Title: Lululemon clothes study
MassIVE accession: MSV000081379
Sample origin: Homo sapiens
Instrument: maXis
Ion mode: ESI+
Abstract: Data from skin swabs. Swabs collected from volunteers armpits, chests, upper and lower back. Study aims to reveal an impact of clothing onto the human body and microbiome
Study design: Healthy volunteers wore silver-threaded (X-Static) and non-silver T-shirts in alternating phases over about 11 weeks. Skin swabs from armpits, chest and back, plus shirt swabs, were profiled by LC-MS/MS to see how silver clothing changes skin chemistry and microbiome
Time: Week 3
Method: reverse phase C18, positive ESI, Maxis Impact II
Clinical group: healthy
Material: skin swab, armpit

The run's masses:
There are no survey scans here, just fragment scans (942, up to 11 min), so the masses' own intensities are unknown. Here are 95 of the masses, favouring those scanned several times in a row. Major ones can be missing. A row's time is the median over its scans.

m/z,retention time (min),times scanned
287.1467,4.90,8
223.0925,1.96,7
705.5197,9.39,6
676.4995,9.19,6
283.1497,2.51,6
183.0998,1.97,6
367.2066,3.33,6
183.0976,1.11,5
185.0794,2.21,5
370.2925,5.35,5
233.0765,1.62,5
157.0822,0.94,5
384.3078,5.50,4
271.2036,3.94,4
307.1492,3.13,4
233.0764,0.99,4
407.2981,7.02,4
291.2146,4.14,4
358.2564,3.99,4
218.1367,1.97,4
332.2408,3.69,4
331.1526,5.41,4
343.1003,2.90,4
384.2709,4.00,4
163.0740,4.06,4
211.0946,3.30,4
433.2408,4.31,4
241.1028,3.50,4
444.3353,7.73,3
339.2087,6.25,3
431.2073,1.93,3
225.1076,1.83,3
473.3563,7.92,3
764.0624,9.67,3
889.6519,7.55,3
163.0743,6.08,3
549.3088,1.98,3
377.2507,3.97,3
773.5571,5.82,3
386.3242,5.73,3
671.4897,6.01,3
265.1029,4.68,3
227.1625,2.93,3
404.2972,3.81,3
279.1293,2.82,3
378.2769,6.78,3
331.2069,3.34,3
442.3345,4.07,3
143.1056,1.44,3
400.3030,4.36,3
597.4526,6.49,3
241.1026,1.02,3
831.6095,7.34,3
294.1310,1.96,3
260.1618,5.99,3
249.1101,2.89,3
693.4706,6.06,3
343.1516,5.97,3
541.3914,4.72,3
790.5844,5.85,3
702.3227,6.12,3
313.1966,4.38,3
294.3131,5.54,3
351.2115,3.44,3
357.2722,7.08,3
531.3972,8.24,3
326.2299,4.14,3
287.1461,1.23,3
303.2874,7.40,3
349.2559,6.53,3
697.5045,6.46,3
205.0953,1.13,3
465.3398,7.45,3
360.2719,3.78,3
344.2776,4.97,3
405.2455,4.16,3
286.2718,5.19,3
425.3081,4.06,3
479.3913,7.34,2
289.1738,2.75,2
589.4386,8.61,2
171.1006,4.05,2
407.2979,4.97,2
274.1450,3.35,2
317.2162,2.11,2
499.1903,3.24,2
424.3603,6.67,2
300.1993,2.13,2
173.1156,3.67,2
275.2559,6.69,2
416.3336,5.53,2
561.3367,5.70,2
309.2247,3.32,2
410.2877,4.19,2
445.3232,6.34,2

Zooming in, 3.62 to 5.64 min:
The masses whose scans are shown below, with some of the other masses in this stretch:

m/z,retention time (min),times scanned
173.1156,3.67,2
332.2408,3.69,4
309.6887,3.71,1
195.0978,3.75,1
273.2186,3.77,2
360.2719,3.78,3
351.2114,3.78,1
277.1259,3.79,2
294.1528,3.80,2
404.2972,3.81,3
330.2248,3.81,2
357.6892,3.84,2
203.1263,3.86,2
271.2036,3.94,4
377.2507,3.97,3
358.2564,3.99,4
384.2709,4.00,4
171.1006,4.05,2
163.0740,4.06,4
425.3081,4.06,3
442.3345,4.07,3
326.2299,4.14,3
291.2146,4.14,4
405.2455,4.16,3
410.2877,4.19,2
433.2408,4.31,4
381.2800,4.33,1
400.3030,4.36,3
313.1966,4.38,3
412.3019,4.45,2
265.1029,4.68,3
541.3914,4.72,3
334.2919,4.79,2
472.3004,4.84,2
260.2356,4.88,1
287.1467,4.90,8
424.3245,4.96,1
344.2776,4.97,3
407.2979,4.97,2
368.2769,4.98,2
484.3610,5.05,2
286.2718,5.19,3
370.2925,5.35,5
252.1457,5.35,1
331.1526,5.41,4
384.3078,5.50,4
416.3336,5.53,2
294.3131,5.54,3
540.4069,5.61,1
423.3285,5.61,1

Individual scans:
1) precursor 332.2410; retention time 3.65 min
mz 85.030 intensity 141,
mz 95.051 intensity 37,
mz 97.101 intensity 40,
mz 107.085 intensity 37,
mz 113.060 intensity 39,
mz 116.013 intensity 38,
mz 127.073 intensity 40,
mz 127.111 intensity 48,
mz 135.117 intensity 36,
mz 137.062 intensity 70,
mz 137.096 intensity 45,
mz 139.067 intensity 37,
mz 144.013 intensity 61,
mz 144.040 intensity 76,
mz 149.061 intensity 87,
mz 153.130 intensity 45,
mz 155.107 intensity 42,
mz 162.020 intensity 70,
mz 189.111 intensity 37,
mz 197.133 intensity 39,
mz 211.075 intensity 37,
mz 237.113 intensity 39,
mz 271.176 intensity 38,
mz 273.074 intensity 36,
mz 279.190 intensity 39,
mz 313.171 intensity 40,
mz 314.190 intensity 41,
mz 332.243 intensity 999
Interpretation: Best ion formula, uncertain: C17H34NO5+. This scan alone may not settle the call.

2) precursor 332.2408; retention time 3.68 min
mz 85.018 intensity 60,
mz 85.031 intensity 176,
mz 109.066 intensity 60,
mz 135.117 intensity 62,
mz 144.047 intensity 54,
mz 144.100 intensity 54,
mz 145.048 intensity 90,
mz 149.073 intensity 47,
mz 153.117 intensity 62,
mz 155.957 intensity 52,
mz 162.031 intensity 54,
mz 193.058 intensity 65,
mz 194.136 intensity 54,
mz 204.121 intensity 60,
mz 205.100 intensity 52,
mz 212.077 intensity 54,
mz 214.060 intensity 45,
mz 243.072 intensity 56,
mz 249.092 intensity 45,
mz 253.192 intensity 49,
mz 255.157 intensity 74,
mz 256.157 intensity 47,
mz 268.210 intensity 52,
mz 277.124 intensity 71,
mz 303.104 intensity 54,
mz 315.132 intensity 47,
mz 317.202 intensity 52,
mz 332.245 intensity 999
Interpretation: Best ion formula, uncertain: C17H34NO5+. This scan alone may not settle the call.

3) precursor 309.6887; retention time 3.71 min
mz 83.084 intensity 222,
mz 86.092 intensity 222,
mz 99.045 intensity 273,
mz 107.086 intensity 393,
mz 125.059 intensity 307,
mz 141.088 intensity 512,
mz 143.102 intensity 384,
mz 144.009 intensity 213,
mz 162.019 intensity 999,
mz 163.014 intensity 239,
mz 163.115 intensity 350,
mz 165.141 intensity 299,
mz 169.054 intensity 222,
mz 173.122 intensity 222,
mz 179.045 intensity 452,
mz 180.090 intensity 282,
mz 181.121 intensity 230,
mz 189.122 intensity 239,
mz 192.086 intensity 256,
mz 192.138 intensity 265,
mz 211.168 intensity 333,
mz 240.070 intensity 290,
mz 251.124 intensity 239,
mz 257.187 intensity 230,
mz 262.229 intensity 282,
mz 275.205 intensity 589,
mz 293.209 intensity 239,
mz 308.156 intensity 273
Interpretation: Low-mass fragments fit 107.086 C8H11+, 83.084 C6H11+. Formula: undetermined. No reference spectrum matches.

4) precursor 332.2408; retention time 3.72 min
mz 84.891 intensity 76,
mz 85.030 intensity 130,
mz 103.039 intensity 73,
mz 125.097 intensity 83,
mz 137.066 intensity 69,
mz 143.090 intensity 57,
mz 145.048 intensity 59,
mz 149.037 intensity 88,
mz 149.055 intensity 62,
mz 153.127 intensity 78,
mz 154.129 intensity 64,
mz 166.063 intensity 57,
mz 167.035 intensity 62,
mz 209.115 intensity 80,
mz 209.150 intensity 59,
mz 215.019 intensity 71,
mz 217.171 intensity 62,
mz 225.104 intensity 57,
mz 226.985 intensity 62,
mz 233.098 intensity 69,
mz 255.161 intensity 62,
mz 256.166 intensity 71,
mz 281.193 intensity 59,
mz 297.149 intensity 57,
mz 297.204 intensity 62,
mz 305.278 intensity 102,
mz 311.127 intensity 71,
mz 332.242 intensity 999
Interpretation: Best ion formula, uncertain: C17H34NO5+. This scan alone may not settle the call.

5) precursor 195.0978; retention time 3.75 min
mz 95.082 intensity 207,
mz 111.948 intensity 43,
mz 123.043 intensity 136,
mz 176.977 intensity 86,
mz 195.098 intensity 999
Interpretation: Likely formula C9H16O3 ([M+Na]+, ion C9H16NaO3+). This ion alone may not settle the call. (p = 0.92)

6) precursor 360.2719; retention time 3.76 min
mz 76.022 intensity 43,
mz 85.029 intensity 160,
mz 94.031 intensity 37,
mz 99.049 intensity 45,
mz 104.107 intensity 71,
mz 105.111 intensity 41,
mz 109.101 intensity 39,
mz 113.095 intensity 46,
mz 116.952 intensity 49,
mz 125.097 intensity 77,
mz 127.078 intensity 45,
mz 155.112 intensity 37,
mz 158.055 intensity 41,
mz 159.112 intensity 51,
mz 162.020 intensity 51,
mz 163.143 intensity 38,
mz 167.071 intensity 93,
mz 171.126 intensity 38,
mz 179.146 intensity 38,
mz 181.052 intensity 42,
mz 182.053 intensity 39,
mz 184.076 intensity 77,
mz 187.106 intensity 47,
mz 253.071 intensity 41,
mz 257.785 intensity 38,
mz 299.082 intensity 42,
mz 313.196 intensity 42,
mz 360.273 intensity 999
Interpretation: Low-mass fragments fit 104.107 C5H14NO+, 85.029 C4H5O2+. Candidate ion formulas, none certain: C19H38NO5+, score 0.15. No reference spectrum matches.

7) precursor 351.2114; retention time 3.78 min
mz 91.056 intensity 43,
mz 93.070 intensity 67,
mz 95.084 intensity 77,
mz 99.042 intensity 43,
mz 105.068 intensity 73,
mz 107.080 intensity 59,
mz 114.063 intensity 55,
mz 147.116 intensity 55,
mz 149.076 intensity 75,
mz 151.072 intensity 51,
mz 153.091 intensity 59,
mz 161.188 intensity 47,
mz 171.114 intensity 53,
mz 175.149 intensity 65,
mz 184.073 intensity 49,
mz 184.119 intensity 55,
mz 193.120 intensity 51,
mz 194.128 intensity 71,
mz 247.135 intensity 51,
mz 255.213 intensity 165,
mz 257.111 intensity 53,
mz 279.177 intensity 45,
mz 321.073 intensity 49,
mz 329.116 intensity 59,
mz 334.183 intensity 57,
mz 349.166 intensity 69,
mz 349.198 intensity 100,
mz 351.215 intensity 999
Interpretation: Losses from the precursor: NH3 to 334.183. Candidate ion formulas, none certain: C19H31N2O2S+, score 0.26. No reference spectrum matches.

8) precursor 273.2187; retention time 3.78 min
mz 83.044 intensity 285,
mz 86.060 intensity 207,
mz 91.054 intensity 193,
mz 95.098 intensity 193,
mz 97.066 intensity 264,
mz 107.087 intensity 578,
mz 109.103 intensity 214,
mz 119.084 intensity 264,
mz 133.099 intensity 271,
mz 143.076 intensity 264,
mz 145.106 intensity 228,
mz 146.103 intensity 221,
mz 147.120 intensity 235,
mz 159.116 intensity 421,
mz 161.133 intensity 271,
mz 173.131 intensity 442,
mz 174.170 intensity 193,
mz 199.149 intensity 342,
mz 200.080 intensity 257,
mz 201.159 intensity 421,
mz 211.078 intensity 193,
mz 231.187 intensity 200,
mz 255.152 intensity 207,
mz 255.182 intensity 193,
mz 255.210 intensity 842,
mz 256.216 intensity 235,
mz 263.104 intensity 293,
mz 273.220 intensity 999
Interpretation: Ion formula C19H29O+; adduct and structure open. This scan alone may not settle the call. Much of the strong signal is not assigned to this ion.

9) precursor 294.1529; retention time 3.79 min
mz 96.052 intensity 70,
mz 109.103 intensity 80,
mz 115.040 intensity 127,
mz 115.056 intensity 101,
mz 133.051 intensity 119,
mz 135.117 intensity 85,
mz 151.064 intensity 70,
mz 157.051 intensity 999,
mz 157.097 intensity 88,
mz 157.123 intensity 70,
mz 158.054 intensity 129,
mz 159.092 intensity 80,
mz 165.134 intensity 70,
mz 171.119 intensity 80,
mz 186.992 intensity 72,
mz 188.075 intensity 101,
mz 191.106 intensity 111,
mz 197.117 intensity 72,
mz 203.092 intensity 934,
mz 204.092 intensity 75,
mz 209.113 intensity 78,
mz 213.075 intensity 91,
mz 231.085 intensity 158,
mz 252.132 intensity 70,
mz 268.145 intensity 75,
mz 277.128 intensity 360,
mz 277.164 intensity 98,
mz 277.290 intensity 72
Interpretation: [M+NH4]+ of C12H20O7; best candidate, uncertain: Triethyl citrate, CCOC(=O)CC(O)(CC(=O)OCC)C(=O)OCC. (p = 0.58).
Structure candidates for C12H20O7 [M+NH4]+, most likely first: Triethyl citrate, CCOC(=O)CC(O)(CC(=O)OCC)C(=O)OCC: 0.58; something else: 0.42
Peak formulas, by exact mass: m/z 277.128 C12H21O7+ (NH3 lost); m/z 231.085 C10H15O6+; m/z 213.075 C10H13O5+; m/z 203.092 C9H15O5+ (C3H9NO2 lost); m/z 197.117 C11H17O3+; m/z 157.123 C9H17O2+; m/z 157.051 C7H9O4+; m/z 135.117 C10H15+; m/z 133.051 C5H9O4+; m/z 115.040 C5H7O3+

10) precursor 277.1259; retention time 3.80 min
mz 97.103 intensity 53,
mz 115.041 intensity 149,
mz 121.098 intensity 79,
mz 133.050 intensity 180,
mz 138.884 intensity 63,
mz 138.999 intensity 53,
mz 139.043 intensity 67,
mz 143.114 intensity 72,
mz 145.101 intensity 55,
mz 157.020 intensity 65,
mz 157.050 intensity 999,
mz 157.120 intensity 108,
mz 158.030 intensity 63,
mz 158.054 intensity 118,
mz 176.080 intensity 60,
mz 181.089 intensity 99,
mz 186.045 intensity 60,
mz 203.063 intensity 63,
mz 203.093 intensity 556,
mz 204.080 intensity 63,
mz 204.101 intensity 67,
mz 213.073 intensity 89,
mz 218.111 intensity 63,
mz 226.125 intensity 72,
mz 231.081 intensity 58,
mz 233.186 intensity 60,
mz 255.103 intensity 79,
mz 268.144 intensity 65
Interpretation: Comes out with scan 9, and the two masses fit one molecule, C12H20O7, as [M+NH4]+ there and [M+H]+ here. [M+H]+ of C12H20O7; best candidate, uncertain: Triethyl citrate, CCOC(=O)CC(O)(CC(=O)OCC)C(=O)OCC. (p = 0.58). Class: Carboxylic acids and derivatives.
Structure candidates for C12H20O7 [M+H]+, most likely first: Triethyl citrate, CCOC(=O)CC(O)(CC(=O)OCC)C(=O)OCC: 0.58; something else: 0.42
Peak formulas, by exact mass: m/z 203.093 C9H15O5+ (C3H6O2 lost); m/z 157.050 C7H9O4+; m/z 145.101 C11H13+; m/z 133.050 C5H9O4+; m/z 115.041 C5H7O3+; m/z 97.103 C7H13+

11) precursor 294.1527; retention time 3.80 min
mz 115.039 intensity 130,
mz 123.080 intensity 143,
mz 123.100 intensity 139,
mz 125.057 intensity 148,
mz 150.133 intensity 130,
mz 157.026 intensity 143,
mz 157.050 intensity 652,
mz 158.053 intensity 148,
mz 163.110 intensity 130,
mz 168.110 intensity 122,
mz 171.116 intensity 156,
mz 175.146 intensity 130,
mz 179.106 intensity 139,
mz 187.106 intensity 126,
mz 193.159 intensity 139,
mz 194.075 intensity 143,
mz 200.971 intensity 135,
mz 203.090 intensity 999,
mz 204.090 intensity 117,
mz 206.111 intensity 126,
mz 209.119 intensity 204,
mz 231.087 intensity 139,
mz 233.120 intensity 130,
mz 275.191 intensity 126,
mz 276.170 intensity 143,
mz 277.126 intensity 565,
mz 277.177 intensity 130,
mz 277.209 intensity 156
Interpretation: Best ion formula, uncertain: C12H24NO7+. This scan alone may not settle the call.

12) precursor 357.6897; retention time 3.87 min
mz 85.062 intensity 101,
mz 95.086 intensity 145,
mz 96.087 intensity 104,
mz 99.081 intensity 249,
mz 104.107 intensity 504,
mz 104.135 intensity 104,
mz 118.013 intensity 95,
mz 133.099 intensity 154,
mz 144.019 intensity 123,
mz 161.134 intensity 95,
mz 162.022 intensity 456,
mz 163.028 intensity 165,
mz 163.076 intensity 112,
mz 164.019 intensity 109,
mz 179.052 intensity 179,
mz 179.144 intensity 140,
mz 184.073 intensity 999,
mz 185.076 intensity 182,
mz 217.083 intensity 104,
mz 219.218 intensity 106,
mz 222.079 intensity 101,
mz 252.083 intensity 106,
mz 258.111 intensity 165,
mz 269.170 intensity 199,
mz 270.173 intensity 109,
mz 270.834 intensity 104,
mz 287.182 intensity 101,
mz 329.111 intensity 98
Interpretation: Low-mass fragments fit 104.107 C5H14NO+, 95.086 C7H11+. Formula: undetermined. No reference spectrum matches.

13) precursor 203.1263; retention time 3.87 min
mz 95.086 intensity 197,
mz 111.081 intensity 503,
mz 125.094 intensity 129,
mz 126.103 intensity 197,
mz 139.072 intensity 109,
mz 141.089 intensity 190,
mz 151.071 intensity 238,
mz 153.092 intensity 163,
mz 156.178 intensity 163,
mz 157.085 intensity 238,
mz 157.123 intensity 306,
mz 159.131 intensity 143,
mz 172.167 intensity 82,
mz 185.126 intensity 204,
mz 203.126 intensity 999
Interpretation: Ion formula C10H19O4+; adduct and structure open. This scan alone may not settle the call. (p = 0.94).
Structure candidates for C10H18O4 [M+H]+, most likely first: 4-(2,2-dimethoxyethyl)-5,5-dimethyloxolan-2-one, COC(CC1CC(=O)OC1(C)C)OC: 0.09; 5-butyl-5-ethoxy-4-hydroxyoxolan-2-one, CCCCC1(OCC)OC(=O)CC1O: 0.04; something else: 0.87
Peak formulas, by exact mass: m/z 203.126 C10H19O4+ precursor; m/z 157.123 C9H17O2+ (CH2O2 lost); m/z 157.085 C8H13O3+ (C2H6O lost); m/z 153.092 C9H13O2+; m/z 111.081 C7H11O+ (C3H8O3 lost); m/z 95.086 C7H11+

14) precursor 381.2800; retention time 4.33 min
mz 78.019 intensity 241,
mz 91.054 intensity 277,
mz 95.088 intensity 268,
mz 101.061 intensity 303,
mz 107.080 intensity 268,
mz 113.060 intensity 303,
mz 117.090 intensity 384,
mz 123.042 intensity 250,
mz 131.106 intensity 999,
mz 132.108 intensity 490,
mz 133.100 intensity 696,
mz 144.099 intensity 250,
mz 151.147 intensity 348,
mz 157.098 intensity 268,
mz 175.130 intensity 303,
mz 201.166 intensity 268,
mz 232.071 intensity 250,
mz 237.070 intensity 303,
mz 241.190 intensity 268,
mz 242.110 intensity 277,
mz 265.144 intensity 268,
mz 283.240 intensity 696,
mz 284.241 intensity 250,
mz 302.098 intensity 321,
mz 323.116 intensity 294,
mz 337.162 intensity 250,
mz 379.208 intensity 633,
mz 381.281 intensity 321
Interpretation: Candidate ion formulas, none certain: C26H37O2+, score 0.40. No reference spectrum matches.

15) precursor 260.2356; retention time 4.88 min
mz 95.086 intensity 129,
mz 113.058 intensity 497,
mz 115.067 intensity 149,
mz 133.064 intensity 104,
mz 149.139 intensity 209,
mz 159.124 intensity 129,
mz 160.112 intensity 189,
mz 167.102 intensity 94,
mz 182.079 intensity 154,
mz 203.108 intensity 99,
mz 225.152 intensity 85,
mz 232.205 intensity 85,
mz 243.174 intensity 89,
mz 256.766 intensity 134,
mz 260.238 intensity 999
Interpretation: Losses from the precursor: C2H4 to 232.205. Low-mass fragments fit 95.086 C7H11+. Formula: undetermined. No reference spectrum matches.

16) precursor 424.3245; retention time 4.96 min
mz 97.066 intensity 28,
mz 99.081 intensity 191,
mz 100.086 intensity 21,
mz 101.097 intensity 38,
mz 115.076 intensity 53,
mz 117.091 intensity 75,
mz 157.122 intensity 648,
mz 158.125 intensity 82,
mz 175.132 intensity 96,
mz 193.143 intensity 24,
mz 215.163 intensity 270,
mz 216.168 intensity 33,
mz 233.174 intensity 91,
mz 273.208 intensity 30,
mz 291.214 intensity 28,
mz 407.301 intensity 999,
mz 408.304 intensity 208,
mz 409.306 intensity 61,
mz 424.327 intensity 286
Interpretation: Likely formula C21H42O7 ([M+NH4]+, ion C21H46NO7+). (p = 0.94).
Structure candidates for C21H42O7 [M+NH4]+, most likely first: C=CCOCC(C)OCC(C)OCC(C)OCC(C)OCC(C)OCC(C)O: 0.48; 1,5,9,13,17,21,25-heptaoxacyclooctacosane, C1COCCCOCCCOCCCOCCCOCCCOCCCOC1: 0.03; something else: 0.49
Peak formulas, by exact mass: m/z 424.327 C21H46NO7+ precursor; m/z 407.301 C21H43O7+ (NH3 lost); m/z 233.174 C12H25O4+; m/z 215.163 C12H23O3+; m/z 175.132 C9H19O3+; m/z 157.122 C9H17O2+; m/z 117.091 C6H13O2+; m/z 115.076 C6H11O2+; m/z 99.081 C6H11O+

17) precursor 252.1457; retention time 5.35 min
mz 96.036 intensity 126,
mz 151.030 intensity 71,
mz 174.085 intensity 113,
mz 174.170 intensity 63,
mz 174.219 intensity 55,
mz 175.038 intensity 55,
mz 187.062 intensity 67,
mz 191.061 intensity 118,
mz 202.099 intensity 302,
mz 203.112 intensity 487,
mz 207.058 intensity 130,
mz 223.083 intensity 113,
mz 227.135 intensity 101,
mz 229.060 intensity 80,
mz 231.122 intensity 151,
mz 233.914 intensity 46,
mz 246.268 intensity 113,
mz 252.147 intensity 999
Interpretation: Low-mass fragments fit 174.170 C7H20N5+. Formula: undetermined. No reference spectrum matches.

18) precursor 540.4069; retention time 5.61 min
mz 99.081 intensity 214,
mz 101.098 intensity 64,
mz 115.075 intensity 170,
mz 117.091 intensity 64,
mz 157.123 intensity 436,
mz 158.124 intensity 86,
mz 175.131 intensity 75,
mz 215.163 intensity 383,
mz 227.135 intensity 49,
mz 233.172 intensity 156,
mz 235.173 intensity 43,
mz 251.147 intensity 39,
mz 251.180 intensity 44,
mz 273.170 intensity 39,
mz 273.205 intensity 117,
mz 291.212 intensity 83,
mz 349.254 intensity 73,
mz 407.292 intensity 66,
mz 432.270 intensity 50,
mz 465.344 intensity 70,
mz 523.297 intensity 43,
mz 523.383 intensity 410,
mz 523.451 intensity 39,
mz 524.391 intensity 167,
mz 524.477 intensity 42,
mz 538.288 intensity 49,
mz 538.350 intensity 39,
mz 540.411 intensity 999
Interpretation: Likely formula C27H54O9 ([M+NH4]+, ion C27H58NO9+). (p = 0.90).
Structure candidates for C27H54O9 [M+NH4]+, most likely first: C=CCOCC(C)OCC(C)OCC(C)OCC(C)OCC(C)OCC(C)OCC(C)OCC(C)O (in silico): 0.14; CCC(C)(C)C(=O)OCCCOCCCOCCCOCCCOCCCOCCCOCCCO: 0.08; C=CCOC(C)COC(C)COC(C)COC(C)COC(C)COC(C)COC(C)COC(C)CO (in silico): 0.06; something else: 0.72
Peak formulas, by exact mass: m/z 540.411 C27H58NO9+ precursor; m/z 523.383 C27H55O9+ (NH3 lost); m/z 465.344 C24H49O8+ (C3H9NO lost); m/z 291.212 C22H27+; m/z 273.205 C15H29O4+; m/z 273.170 C14H25O5+; m/z 251.180 C19H23+; m/z 251.147 C11H23O6+; m/z 233.172 C12H25O4+; m/z 215.163 C12H23O3+; m/z 175.131 C9H19O3+; m/z 157.123 C9H17O2+; m/z 117.091 C6H13O2+; m/z 115.075 C6H11O2+; m/z 99.081 C6H11O+

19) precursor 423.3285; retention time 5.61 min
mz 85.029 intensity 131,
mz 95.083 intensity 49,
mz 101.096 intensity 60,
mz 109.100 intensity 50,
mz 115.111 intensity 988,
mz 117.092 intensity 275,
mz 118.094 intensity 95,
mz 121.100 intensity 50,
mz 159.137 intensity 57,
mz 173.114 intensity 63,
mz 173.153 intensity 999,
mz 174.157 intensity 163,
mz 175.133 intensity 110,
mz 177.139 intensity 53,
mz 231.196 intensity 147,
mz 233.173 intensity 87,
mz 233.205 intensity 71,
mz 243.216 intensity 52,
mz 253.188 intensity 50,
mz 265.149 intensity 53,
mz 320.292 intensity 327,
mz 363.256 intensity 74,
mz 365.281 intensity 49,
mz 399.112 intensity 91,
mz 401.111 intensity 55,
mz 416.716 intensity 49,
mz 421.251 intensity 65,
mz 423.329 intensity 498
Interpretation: Likely formula C22H46O7 ([M+H]+, ion C22H47O7+). (p = 0.95). Class: Organooxygen compounds.
Structure candidates for C22H46O7 [M+H]+, most likely first: CC(C)COC(C)COC(C)COC(C)COC(C)COC(C)COC(C)CO: 0.23; CCCCOCC(C)OCC(C)OCC(C)OCC(C)OCC(C)OCC(C)O: 0.23; CCCCOC(C)COC(C)COC(C)COC(C)COC(C)COC(C)CO: 0.15; something else: 0.39
Peak formulas, by exact mass: m/z 423.329 C22H47O7+ precursor; m/z 233.173 C12H25O4+; m/z 231.196 C13H27O3+; m/z 175.133 C9H19O3+; m/z 173.153 C10H21O2+; m/z 159.137 C9H19O2+; m/z 121.100 C9H13+; m/z 117.092 C6H13O2+; m/z 115.111 C7H15O+; m/z 109.100 C8H13+; m/z 101.096 C6H13O+; m/z 85.029 C4H5O2+

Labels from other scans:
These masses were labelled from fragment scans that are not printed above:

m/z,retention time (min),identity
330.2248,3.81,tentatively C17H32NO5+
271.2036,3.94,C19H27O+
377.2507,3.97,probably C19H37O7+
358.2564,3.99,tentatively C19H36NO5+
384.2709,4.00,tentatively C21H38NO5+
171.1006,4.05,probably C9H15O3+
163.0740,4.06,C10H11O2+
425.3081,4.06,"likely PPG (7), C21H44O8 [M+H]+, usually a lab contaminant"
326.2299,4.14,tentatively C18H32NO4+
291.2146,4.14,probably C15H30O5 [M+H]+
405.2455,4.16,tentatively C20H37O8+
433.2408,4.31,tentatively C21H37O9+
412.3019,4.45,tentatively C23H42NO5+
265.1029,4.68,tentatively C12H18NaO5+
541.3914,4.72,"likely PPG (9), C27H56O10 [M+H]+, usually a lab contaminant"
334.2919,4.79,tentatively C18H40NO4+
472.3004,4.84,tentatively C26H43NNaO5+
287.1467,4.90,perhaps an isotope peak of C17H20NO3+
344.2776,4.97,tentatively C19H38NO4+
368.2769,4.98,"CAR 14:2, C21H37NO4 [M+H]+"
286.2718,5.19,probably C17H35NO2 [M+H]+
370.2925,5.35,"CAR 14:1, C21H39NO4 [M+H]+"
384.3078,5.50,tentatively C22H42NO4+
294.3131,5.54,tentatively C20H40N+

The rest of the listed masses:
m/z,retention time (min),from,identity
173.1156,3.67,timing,probably [M+H]+ of the molecule that gives 195.0978 (C9H16O3)
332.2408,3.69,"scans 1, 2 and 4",tentatively C17H34NO5+
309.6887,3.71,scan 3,no label
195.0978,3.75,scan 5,probably C9H16O3 [M+Na]+
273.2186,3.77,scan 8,probably C19H29O+ (the spectrum may be mixed)
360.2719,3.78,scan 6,no label
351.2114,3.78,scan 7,no label
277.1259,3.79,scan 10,"tentatively Triethyl citrate, C12H20O7 [M+H]+, usually a lab contaminant"
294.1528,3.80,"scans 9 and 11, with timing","probably [M+NH4]+ of the molecule that gives 277.1259 (tentatively Triethyl citrate), usually a lab contaminant"
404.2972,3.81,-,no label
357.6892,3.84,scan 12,no label
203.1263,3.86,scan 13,probably C10H19O4+
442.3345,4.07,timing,"probably [M+NH4]+ of the molecule that gives 425.3081 (likely PPG (7)), usually a lab contaminant"
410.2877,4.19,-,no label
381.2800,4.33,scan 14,no label
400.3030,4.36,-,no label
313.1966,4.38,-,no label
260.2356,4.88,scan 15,no label
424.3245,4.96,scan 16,probably C21H42O7 [M+NH4]+
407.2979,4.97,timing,probably [M+H]+ of the molecule that gives 424.3245 (C21H42O7)
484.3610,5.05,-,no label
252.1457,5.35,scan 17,no label
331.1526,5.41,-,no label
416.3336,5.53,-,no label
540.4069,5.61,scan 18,probably C27H54O9 [M+NH4]+
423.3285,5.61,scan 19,probably C22H46O7 [M+H]+

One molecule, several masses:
- At 3.75 min, 2 masses probably come from one molecule, C9H16O3: 195.0978 [M+Na]+ and 173.1156 [M+H]+.
- At 3.79 min, 2 masses probably come from one molecule, tentatively Triethyl citrate (C12H20O7), usually a lab contaminant: 277.1259 [M+H]+ and 294.1528 [M+NH4]+.
- At 4.06 min, 2 masses probably come from one molecule, likely PPG (7) (C21H44O8), usually a lab contaminant: 425.3081 [M+H]+ and 442.3345 [M+NH4]+.
- At 4.96 min, 2 masses probably come from one molecule, C21H42O7: 424.3245 [M+NH4]+ and 407.2979 [M+H]+.